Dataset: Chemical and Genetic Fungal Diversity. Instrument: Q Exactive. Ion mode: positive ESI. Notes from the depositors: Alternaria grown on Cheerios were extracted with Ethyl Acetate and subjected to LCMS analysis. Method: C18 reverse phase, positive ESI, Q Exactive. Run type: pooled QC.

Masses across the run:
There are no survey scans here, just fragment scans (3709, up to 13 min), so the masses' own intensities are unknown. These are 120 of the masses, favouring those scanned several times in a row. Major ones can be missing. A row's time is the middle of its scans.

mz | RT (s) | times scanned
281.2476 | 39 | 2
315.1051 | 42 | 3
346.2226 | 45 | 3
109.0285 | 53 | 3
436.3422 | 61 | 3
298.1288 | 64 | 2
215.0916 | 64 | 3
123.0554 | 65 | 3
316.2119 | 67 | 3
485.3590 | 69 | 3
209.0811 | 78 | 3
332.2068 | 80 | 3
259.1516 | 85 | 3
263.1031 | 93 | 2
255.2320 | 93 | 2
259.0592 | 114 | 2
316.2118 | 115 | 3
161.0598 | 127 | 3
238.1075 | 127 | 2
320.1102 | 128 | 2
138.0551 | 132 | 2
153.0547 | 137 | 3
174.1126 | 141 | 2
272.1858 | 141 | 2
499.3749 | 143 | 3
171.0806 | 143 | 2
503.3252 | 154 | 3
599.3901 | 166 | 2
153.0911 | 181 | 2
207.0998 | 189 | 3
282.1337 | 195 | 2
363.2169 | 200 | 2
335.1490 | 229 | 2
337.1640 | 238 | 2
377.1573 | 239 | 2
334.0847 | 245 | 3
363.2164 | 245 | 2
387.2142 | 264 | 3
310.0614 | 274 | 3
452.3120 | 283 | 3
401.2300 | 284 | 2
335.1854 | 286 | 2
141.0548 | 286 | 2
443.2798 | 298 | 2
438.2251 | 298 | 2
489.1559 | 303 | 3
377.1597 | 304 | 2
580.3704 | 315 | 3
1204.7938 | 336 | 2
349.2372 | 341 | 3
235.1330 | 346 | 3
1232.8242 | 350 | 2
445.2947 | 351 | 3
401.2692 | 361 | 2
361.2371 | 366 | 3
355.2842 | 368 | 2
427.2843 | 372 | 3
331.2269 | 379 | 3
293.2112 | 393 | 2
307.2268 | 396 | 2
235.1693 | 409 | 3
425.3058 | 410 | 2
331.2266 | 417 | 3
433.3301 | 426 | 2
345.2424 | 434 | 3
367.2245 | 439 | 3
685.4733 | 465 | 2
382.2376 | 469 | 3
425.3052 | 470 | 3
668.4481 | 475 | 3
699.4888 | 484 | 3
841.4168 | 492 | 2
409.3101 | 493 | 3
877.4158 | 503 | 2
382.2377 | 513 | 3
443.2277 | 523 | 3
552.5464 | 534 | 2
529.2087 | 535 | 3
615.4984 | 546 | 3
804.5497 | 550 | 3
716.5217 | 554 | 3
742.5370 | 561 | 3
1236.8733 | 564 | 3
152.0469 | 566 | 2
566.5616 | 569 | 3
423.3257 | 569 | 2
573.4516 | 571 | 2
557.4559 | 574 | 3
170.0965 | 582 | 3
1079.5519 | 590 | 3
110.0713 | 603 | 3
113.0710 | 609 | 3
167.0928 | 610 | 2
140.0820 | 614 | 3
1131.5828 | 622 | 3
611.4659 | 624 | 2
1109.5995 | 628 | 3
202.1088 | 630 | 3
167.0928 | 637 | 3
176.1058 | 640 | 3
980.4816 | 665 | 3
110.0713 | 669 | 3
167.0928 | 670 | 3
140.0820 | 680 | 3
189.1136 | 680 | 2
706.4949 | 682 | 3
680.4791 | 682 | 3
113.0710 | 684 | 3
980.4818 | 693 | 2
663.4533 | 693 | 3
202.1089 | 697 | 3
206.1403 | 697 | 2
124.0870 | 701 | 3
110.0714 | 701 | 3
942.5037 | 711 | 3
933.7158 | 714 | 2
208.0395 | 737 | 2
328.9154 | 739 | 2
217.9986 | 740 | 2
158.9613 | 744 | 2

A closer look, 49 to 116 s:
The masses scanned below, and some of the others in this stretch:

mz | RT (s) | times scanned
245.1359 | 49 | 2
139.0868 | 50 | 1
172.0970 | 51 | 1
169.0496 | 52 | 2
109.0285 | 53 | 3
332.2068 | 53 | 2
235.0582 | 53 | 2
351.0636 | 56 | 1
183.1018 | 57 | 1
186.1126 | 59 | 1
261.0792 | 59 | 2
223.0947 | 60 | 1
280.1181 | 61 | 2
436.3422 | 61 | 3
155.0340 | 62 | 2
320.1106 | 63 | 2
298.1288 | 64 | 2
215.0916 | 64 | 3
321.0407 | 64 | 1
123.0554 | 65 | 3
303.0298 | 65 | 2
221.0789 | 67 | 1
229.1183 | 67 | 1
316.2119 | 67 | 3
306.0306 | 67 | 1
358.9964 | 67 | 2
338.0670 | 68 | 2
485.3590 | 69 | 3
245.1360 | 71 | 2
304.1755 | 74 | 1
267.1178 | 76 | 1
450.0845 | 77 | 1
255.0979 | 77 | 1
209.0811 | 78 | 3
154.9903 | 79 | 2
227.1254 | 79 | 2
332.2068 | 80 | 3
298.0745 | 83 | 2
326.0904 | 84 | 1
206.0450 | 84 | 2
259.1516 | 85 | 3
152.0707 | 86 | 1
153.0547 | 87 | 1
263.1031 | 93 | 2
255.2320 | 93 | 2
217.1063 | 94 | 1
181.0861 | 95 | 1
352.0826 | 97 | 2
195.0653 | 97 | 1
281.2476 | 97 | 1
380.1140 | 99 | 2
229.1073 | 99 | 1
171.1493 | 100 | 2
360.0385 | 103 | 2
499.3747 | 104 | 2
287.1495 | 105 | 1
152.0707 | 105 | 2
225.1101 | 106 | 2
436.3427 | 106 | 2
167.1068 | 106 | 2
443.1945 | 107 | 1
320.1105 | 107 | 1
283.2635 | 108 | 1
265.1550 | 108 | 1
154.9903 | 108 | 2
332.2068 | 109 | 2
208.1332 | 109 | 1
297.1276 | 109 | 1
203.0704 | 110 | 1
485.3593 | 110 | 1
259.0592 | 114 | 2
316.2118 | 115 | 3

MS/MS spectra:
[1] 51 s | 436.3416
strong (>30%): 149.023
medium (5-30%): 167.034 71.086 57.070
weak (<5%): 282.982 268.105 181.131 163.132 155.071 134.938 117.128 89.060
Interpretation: Likely formula C26H42O4 ([M+NH4]+, ion C26H46NO4+). Likely class: Benzene and substituted derivatives.
Peak formulas, by exact mass:
57.070: C4H9+
71.086: C5H11+
149.023: C8H5O3+
167.034: C8H7O4+
Chance of each structure for C26H42O4 [M+NH4]+:
11% Dinonyl phthalate, CCCCCCCCCOC(=O)c1ccccc1C(=O)OCCCCCCCCC
5% Octyl decyl phthalate, CCCCCCCCCCOC(=O)c1ccccc1C(=O)OCCCCCCCC
4% 1-O-heptyl 2-O-undecyl benzene-1,2-dicarboxylate, CCCCCCCCCCCOC(=O)c1ccccc1C(=O)OCCCCCCC
3% bis(2-ethylheptyl) benzene-1,2-dicarboxylate, CCCCCC(CC)COC(=O)c1ccccc1C(=O)OCC(CC)CCCCC
77% something else

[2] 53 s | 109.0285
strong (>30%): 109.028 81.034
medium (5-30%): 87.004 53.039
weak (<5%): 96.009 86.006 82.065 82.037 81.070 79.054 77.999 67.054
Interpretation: Tentatively 5-Hydroxymethyl-2-furancarboxaldehyde, O=Cc1ccc(CO)o1 or a related isomer (C6H6O3, [M+H-H2O]+).
Peak formulas, by exact mass:
53.039: C4H5+ loss of C2O2
81.034: C5H5O+ loss of CO
109.028: precursor
Chance of each structure:
27% 5-Hydroxymethyl-2-furancarboxaldehyde, O=Cc1ccc(CO)o1 as [M+H-H2O]+
4% 1,4-benzoquinone, O=C1C=CC(=O)C=C1 as [M+H]+
69% something else

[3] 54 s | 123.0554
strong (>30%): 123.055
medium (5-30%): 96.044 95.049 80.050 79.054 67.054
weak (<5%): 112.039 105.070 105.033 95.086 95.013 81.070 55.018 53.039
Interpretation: Ion formula C6H7N2O+; adduct and structure open.

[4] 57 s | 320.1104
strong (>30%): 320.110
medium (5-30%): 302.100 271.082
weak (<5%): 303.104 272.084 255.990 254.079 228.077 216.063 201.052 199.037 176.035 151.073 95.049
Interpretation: Likely formula C14H19NO6 ([M+Na]+, ion C14H19NNaO6+).
Peak formulas, by exact mass:
95.049: C6H7O+
151.073: C7H12NaO2+
199.037: C10H8NaO3+
201.052: C10H10NaO3+
216.063: C10H11NNaO3+
302.100: C14H17NNaO5+ loss of H2O
320.110: precursor
Chance of each structure for C14H19NO6 [M+Na]+:
19% CC=CC1C=CC(=O)C(O)C12C(=O)N(OC)C(C)(O)C2O
81% something else

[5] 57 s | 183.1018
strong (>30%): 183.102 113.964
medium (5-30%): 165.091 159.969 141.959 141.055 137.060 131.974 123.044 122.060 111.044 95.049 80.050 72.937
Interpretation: Likely formula C10H14O3 ([M+H]+, ion C10H15O3+).

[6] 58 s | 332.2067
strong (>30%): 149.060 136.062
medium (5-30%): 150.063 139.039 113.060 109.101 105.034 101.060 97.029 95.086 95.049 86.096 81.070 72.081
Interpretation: Likely formula C16H26O6 ([M+NH4]+, ion C16H30NO6+). A better scan would help confirm this.
Peak formulas, by exact mass:
81.070: C6H9+
95.049: C6H7O+
95.086: C7H11+
97.029: C5H5O2+
101.060: C5H9O2+
105.034: C7H5O+
109.101: C8H13+
113.060: C6H9O2+
139.039: C7H7O3+
149.060: C9H9O2+

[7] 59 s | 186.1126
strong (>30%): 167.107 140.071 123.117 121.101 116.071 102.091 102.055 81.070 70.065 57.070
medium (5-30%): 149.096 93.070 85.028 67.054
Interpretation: Likely formula C9H15NO3 ([M+H]+, ion C9H16NO3+). A better scan would help confirm this.
Peak formulas, by exact mass:
57.070: C4H9+
67.054: C5H7+
70.065: C4H8N+
81.070: C6H9+
85.028: C4H5O2+
93.070: C7H9+ loss of C2H7NO3
102.055: C4H8NO2+ loss of C5H8O
102.091: C5H12NO+ loss of C4H4O2
116.071: C5H10NO2+ loss of C4H6O
140.071: C7H10NO2+ loss of C2H6O
Chance of each structure for C9H15NO3 [M+H]+:
6% CC(=O)CC(=O)NC(=O)CC(C)C (in silico)
5% 2-methyl-N-(3-oxobutanoyl)butanamide, CCC(C)C(=O)NC(=O)CC(C)=O
4% N-(3-oxobutanoyl)pentanamide, CCCCC(=O)NC(=O)CC(C)=O
85% something else

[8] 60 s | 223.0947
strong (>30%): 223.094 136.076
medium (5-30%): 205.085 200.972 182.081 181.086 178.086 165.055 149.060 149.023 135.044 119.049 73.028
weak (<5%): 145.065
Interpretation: Tentative composition C10H16NaO4+. Another ion of the same compound would help confirm this.

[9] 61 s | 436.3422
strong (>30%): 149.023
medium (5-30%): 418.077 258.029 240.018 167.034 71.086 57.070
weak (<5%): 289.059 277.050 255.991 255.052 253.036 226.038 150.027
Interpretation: Tentatively Diisononyl phthalate, CC(C)CCCCCCOC(=O)c1ccccc1C(=O)OCCCCCCC(C)C or a related isomer (C26H42O4, [M+NH4]+). Likely class: Benzene and substituted derivatives.
Peak formulas, by exact mass:
57.070: C4H9+
71.086: C5H11+
149.023: C8H5O3+
167.034: C8H7O4+

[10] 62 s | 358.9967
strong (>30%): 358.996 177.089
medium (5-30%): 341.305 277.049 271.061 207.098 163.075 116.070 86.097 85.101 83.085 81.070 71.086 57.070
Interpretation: Likely formula C12H14Cl2N2O4 ([M+K]+, ion C12H14Cl2KN2O4+). Another ion of the same compound would help confirm this.
Peak formulas, by exact mass:
57.070: C4H9+
71.086: C5H11+
81.070: C6H9+
83.085: C6H11+
85.101: C6H13+
86.097: C5H12N+
116.070: C5H10NO2+
163.075: C10H11O2+
271.061: C12H14ClNO4+•
358.996: precursor

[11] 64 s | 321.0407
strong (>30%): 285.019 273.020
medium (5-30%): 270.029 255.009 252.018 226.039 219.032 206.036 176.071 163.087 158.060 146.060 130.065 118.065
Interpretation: Comes out with scan 10, and together they fit one molecule, C12H14Cl2N2O4, as [M+K]+ there and [M+H]+ here. Tentatively NC(=O)c1ccc(C(O)C(CO)NC(=O)C(Cl)Cl)cc1 or a related isomer (C12H14Cl2N2O4, [M+H]+).
Peak formulas, by exact mass:
118.065: C8H8N+
130.065: C9H8N+
146.060: C9H8NO+
158.060: C10H8NO+
163.087: C9H11N2O+
176.071: C10H10NO2+
206.036: C11H9ClNO+
219.032: C11H8ClN2O+
255.009: C11H9Cl2N2O+
273.020: C11H11Cl2N2O2+ loss of CH4O2
285.019: C12H11Cl2N2O2+ loss of 2 H2O
Chance of each structure for C12H14Cl2N2O4 [M+H]+:
36% NC(=O)c1ccc(C(O)C(CO)NC(=O)C(Cl)Cl)cc1
3% O=CNc1ccc(C(O)C(CO)NC(=O)C(Cl)Cl)cc1 (in silico)
61% something else

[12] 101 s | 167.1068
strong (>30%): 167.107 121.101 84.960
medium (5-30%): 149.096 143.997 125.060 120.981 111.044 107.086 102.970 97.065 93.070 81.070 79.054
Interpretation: Likely formula C10H14O2 ([M+H]+, ion C10H15O2+).
Peak formulas, by exact mass:
79.054: C6H7+ loss of C4H8O2
81.070: C6H9+ loss of C4H6O2
93.070: C7H9+ loss of C3H6O2
97.065: C6H9O+ loss of C4H6O
107.086: C8H11+ loss of C2H4O2
111.044: C6H7O2+ loss of C4H8
121.101: C9H13+ loss of CH2O2
125.060: C7H9O2+ loss of C3H6
149.096: C10H13O+ loss of H2O
167.107: precursor
Chance of each structure for C10H14O2 [M+H]+:
20% Perillic acid, C=C(C)C1CC=C(C(=O)O)CC1
6% myrtenic acid, CC1(C)C2CC=C(C(=O)O)C1C2
74% something else

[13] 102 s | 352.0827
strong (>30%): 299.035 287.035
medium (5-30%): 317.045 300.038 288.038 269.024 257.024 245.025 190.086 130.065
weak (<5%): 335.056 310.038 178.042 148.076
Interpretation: Tentatively CC(=O)Nc1ccc(C(O)C(CO)NC(=O)C(Cl)Cl)cc1 (C13H16Cl2N2O4, [M+NH4]+). Likely class: Benzene and substituted derivatives.
Peak formulas, by exact mass:
130.065: C9H8N+
178.042: C10H9ClN+
190.086: C11H12NO2+
245.025: C10H11Cl2N2O+
257.024: C11H11Cl2N2O+
269.024: C12H11Cl2N2O+
287.035: C12H13Cl2N2O2+
299.035: C13H13Cl2N2O2+ loss of 2 H2O + NH3
317.045: C13H15Cl2N2O3+ loss of H2O + NH3
335.056: C13H17Cl2N2O4+ loss of NH3
Chance of each structure for C13H16Cl2N2O4 [M+NH4]+:
67% CC(=O)Nc1ccc(C(O)C(CO)NC(=O)C(Cl)Cl)cc1
3% CC(=O)Nc1cccc(C(O)C(CO)NC(=O)C(Cl)Cl)c1 (in silico)
30% something else

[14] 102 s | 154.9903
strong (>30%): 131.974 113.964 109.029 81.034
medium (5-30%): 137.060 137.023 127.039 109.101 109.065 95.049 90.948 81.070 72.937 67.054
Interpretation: Likely iron adduct ion: FeC4H7N2O+.

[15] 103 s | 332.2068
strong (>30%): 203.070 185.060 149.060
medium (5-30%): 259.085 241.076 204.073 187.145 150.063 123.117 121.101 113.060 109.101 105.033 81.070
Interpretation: Tentative composition C16H30NO6+. A better scan would help confirm this.

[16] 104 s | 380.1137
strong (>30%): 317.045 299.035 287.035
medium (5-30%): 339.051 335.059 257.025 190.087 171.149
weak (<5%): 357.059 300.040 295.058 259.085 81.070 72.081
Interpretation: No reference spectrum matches. Candidate ion formulas, none certain: C19H20ClN3NaO2+ 0.18; C14H18N7O4S+ 0.08. Fragments with one fitting formula: 171.149 C9H19N2O+.

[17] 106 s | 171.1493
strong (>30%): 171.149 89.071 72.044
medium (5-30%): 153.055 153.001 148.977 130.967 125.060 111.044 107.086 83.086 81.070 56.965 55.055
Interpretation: Likely formula C9H18N2O ([M+H]+, ion C9H19N2O+).
Peak formulas, by exact mass:
55.055: C4H7+
72.044: C3H6NO+ loss of C6H13N
81.070: C6H9+ loss of C3H10N2O
83.086: C6H11+ loss of C3H8N2O
89.071: C3H9N2O+ loss of C6H10
107.086: C8H11+
171.149: precursor

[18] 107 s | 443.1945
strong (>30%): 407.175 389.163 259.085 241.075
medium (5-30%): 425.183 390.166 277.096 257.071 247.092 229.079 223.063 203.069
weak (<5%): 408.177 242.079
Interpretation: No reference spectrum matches. No confident formula. Mass differences fit 2 H2O to 407.175, 3 H2O to 389.163.

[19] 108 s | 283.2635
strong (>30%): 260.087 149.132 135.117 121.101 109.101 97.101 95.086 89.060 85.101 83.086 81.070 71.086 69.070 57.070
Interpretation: Ion formula C18H35O2+; adduct and structure open. Likely class: Fatty Acyls.
Peak formulas, by exact mass:
57.070: C4H9+
69.070: C5H9+
71.086: C5H11+
81.070: C6H9+
83.086: C6H11+
85.101: C6H13+
95.086: C7H11+
97.101: C7H13+
109.101: C8H13+
121.101: C9H13+
135.117: C10H15+
149.132: C11H17+

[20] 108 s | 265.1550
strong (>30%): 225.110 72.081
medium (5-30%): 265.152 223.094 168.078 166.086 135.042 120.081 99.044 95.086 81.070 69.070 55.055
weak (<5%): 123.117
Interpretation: Tentatively Valylphenylalanine, CC(C)C(N)C(=O)NC(Cc1ccccc1)C(=O)O or a related isomer (C14H20N2O3, [M+H]+). Likely class: Carboxylic acids and derivatives.
Peak formulas, by exact mass:
55.055: C4H7+
69.070: C5H9+
72.081: C4H10N+
81.070: C6H9+
95.086: C7H11+
99.044: C5H7O2+
120.081: C8H10N+
123.117: C9H15+
166.086: C9H12NO2+ loss of C5H9NO

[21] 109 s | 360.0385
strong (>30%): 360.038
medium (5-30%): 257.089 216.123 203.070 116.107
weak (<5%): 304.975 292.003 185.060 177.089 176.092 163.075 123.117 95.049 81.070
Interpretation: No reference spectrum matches. No confident formula. Fragments with one fitting formula: 123.117 C9H15+, 116.107 C6H14NO+, 95.049 C6H7O+, 81.070 C6H9+.

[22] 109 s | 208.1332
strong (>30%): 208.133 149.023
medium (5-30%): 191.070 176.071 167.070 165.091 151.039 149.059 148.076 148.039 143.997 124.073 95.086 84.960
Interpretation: Tentative composition C12H18NO2+. A better scan would help confirm this.

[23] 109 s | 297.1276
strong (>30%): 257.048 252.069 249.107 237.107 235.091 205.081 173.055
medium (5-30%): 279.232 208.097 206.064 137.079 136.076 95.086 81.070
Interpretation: Tentative composition C9H18N6NaO4+.
Peak formulas, by exact mass:
137.079: C4H10N4Na+
205.081: C6H10N6NaO+ loss of C3H8O3
235.091: C7H12N6NaO2+ loss of C2H6O2
237.107: C7H14N6NaO2+ loss of C2H4O2
249.107: C8H14N6NaO2+ loss of CH4O2
Chance of each structure for C9H18N6O4 [M+Na]+:
8% COCNc1nc(NCOC)nc(N(CO)CO)n1
7% COCN(COC)c1nc(N)nc(N(CO)CO)n1
7% COCN(CO)c1nc(N)nc(N(CO)COC)n1 (in silico)
78% something else

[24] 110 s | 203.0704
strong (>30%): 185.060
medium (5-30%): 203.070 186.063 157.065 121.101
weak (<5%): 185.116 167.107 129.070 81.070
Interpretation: Likely formula C12H10O3 ([M+H]+, ion C12H11O3+).
Peak formulas, by exact mass:
157.065: C11H9O+ loss of CH2O2
185.060: C12H9O2+ loss of H2O
203.070: precursor

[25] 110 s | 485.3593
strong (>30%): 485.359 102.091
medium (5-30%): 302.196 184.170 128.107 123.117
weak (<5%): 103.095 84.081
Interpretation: [M+H]+ of C26H48N2O6, probably CC1(C)CC(OC(=O)CCC(=O)OC2CC(C)(C)N(CCO)C(C)(C)C2)CC(C)(C)N1CCO. Likely class: Piperidines.
Peak formulas, by exact mass:
102.091: C5H12NO+
123.117: C9H15+
128.107: C7H14NO+
184.170: C11H22NO+ (piece *C1CC(C)(C)N(CCO)C(C)(C)C1)
302.196: C15H28NO5+ (piece *OC(=O)CCC(=O)OC1CC(C)(C)N(CCO)C(C)(C)C1)
485.359: precursor
Chance of each structure for C26H48N2O6 [M+H]+:
72% CC1(C)CC(OC(=O)CCC(=O)OC2CC(C)(C)N(CCO)C(C)(C)C2)CC(C)(C)N1CCO
4% CCON1C(C)(C)CC(OC(=O)CCC(=O)OC2CC(C)(C)N(OCC)C(C)(C)C2)CC1(C)C
24% something else

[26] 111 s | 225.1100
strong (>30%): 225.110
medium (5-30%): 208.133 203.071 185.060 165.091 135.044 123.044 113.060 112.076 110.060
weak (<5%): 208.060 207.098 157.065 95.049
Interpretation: Tentative composition C10H18NaO4+. A better scan would help confirm this.

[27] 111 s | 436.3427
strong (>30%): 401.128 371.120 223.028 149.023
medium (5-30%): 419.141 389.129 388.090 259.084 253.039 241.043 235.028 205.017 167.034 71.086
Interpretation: Likely formula C26H42O4 ([M+NH4]+, ion C26H46NO4+).

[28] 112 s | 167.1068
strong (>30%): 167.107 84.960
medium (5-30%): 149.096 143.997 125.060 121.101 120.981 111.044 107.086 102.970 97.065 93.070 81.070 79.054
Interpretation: Likely formula C10H14O2 ([M+H]+, ion C10H15O2+).

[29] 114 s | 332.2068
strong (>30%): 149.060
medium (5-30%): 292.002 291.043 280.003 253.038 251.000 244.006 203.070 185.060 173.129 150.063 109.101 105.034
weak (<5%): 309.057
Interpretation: Tentative composition C16H30NO6+.
Peak formulas, by exact mass:
105.034: C7H5O+
109.101: C8H13+
149.060: C9H9O2+

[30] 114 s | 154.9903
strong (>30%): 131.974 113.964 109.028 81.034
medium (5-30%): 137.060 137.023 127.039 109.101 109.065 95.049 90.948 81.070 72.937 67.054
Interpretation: Likely iron adduct ion: FeC4H7N2O+.

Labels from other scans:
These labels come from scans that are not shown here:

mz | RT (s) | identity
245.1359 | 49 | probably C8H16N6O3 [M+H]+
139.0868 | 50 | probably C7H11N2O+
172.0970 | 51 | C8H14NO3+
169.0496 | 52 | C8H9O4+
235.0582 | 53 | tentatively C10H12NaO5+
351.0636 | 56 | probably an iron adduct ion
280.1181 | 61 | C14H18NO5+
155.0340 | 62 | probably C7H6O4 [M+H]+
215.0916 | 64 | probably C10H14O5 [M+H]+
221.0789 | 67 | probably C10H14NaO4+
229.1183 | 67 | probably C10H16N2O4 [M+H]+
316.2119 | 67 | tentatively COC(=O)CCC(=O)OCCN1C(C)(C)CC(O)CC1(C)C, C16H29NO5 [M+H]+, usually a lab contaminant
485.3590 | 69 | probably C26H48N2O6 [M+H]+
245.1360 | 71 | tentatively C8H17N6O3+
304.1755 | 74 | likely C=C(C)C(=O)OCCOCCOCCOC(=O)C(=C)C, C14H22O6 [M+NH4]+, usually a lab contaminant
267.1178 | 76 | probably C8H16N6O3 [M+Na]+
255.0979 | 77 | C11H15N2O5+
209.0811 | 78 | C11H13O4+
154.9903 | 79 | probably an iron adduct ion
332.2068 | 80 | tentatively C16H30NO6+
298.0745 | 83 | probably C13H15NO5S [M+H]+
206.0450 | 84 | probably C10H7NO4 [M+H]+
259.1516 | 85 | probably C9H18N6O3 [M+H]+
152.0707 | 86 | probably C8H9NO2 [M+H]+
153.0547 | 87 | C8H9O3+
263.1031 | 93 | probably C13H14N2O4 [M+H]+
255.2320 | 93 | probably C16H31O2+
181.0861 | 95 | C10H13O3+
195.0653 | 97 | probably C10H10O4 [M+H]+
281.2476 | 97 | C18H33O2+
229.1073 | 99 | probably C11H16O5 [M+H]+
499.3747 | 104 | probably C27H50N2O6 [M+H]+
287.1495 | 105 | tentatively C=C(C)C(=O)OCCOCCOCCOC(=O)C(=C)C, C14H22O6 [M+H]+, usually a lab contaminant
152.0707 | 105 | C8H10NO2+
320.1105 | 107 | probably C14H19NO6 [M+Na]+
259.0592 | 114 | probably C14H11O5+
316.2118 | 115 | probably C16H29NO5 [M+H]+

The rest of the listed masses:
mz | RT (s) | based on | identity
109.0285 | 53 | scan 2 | tentatively 5-Hydroxymethyl-2-furancarboxaldehyde or an isomer, C6H6O3 [M+H-H2O]+
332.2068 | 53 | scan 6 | probably C16H26O6 [M+NH4]+
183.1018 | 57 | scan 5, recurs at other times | probably C10H14O3 [M+H]+ (perhaps background, or a peak's tail)
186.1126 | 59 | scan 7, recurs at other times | probably C9H15NO3 [M+H]+ (perhaps background, or a peak's tail)
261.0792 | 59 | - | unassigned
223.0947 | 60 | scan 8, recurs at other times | tentatively C10H16NaO4+ (perhaps background, or a peak's tail)
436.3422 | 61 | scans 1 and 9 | tentatively Diisononyl phthalate or an isomer, C26H42O4 [M+NH4]+, usually a lab contaminant
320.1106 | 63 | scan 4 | probably C14H19NO6 [M+Na]+
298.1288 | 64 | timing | probably [M+H]+ of the molecule that gives 320.1106 (C14H19NO6)
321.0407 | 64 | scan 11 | tentatively NC(=O)c1ccc(C(O)C(CO)NC(=O)C(Cl)Cl)cc1 or an isomer, C12H14Cl2N2O4 [M+H]+
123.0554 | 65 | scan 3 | probably C6H7N2O+
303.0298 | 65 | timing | probably [M+H-H2O]+ of the molecule that gives 321.0407 (tentatively NC(=O)c1ccc(C(O)C(CO)NC(=O)C(Cl)Cl)cc1 or an isomer)
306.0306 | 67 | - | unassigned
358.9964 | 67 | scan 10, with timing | probably [M+K]+ of the molecule that gives 321.0407 (tentatively NC(=O)c1ccc(C(O)C(CO)NC(=O)C(Cl)Cl)cc1 or an isomer)
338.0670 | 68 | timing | probably [M+NH4]+ of the molecule that gives 321.0407 (tentatively NC(=O)c1ccc(C(O)C(CO)NC(=O)C(Cl)Cl)cc1 or an isomer)
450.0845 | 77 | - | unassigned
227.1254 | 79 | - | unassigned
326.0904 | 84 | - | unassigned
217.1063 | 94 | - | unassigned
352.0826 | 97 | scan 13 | tentatively CC(=O)Nc1ccc(C(O)C(CO)NC(=O)C(Cl)Cl)cc1, C13H16Cl2N2O4 [M+NH4]+
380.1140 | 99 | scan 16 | unassigned
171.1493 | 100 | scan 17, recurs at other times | probably C9H18N2O [M+H]+ (perhaps background, or a peak's tail)
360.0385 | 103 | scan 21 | unassigned
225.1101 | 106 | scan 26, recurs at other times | tentatively C10H18NaO4+ (perhaps background, or a peak's tail)
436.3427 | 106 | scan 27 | probably C26H42O4 [M+NH4]+
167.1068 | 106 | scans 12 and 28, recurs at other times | probably C10H14O2 [M+H]+ (perhaps background, or a peak's tail)
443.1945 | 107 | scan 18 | unassigned
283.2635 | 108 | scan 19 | C18H35O2+
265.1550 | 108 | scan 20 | tentatively Valylphenylalanine or an isomer, C14H20N2O3 [M+H]+
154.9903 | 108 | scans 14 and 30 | probably an iron adduct ion
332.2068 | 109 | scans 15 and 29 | tentatively C16H30NO6+
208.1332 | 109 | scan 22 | tentatively C12H18NO2+
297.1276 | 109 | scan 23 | tentatively C9H18N6NaO4+
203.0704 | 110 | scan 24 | probably C12H10O3 [M+H]+
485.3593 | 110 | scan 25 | likely CC1(C)CC(OC(=O)CCC(=O)OC2CC(C)(C)N(CCO)C(C)(C)C2)CC(C)(C)N1CCO, C26H48N2O6 [M+H]+, usually a lab contaminant

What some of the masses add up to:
- At 63 s, 2 masses probably come from one molecule, C14H19NO6: 320.1106 [M+Na]+ and 298.1288 [M+H]+.
- At 64 s, 4 masses probably come from one molecule, tentatively NC(=O)c1ccc(C(O)C(CO)NC(=O)C(Cl)Cl)cc1 or an isomer (C12H14Cl2N2O4): 321.0407 [M+H]+, 338.0670 [M+NH4]+, 358.9964 [M+K]+ and 303.0298 [M+H-H2O]+.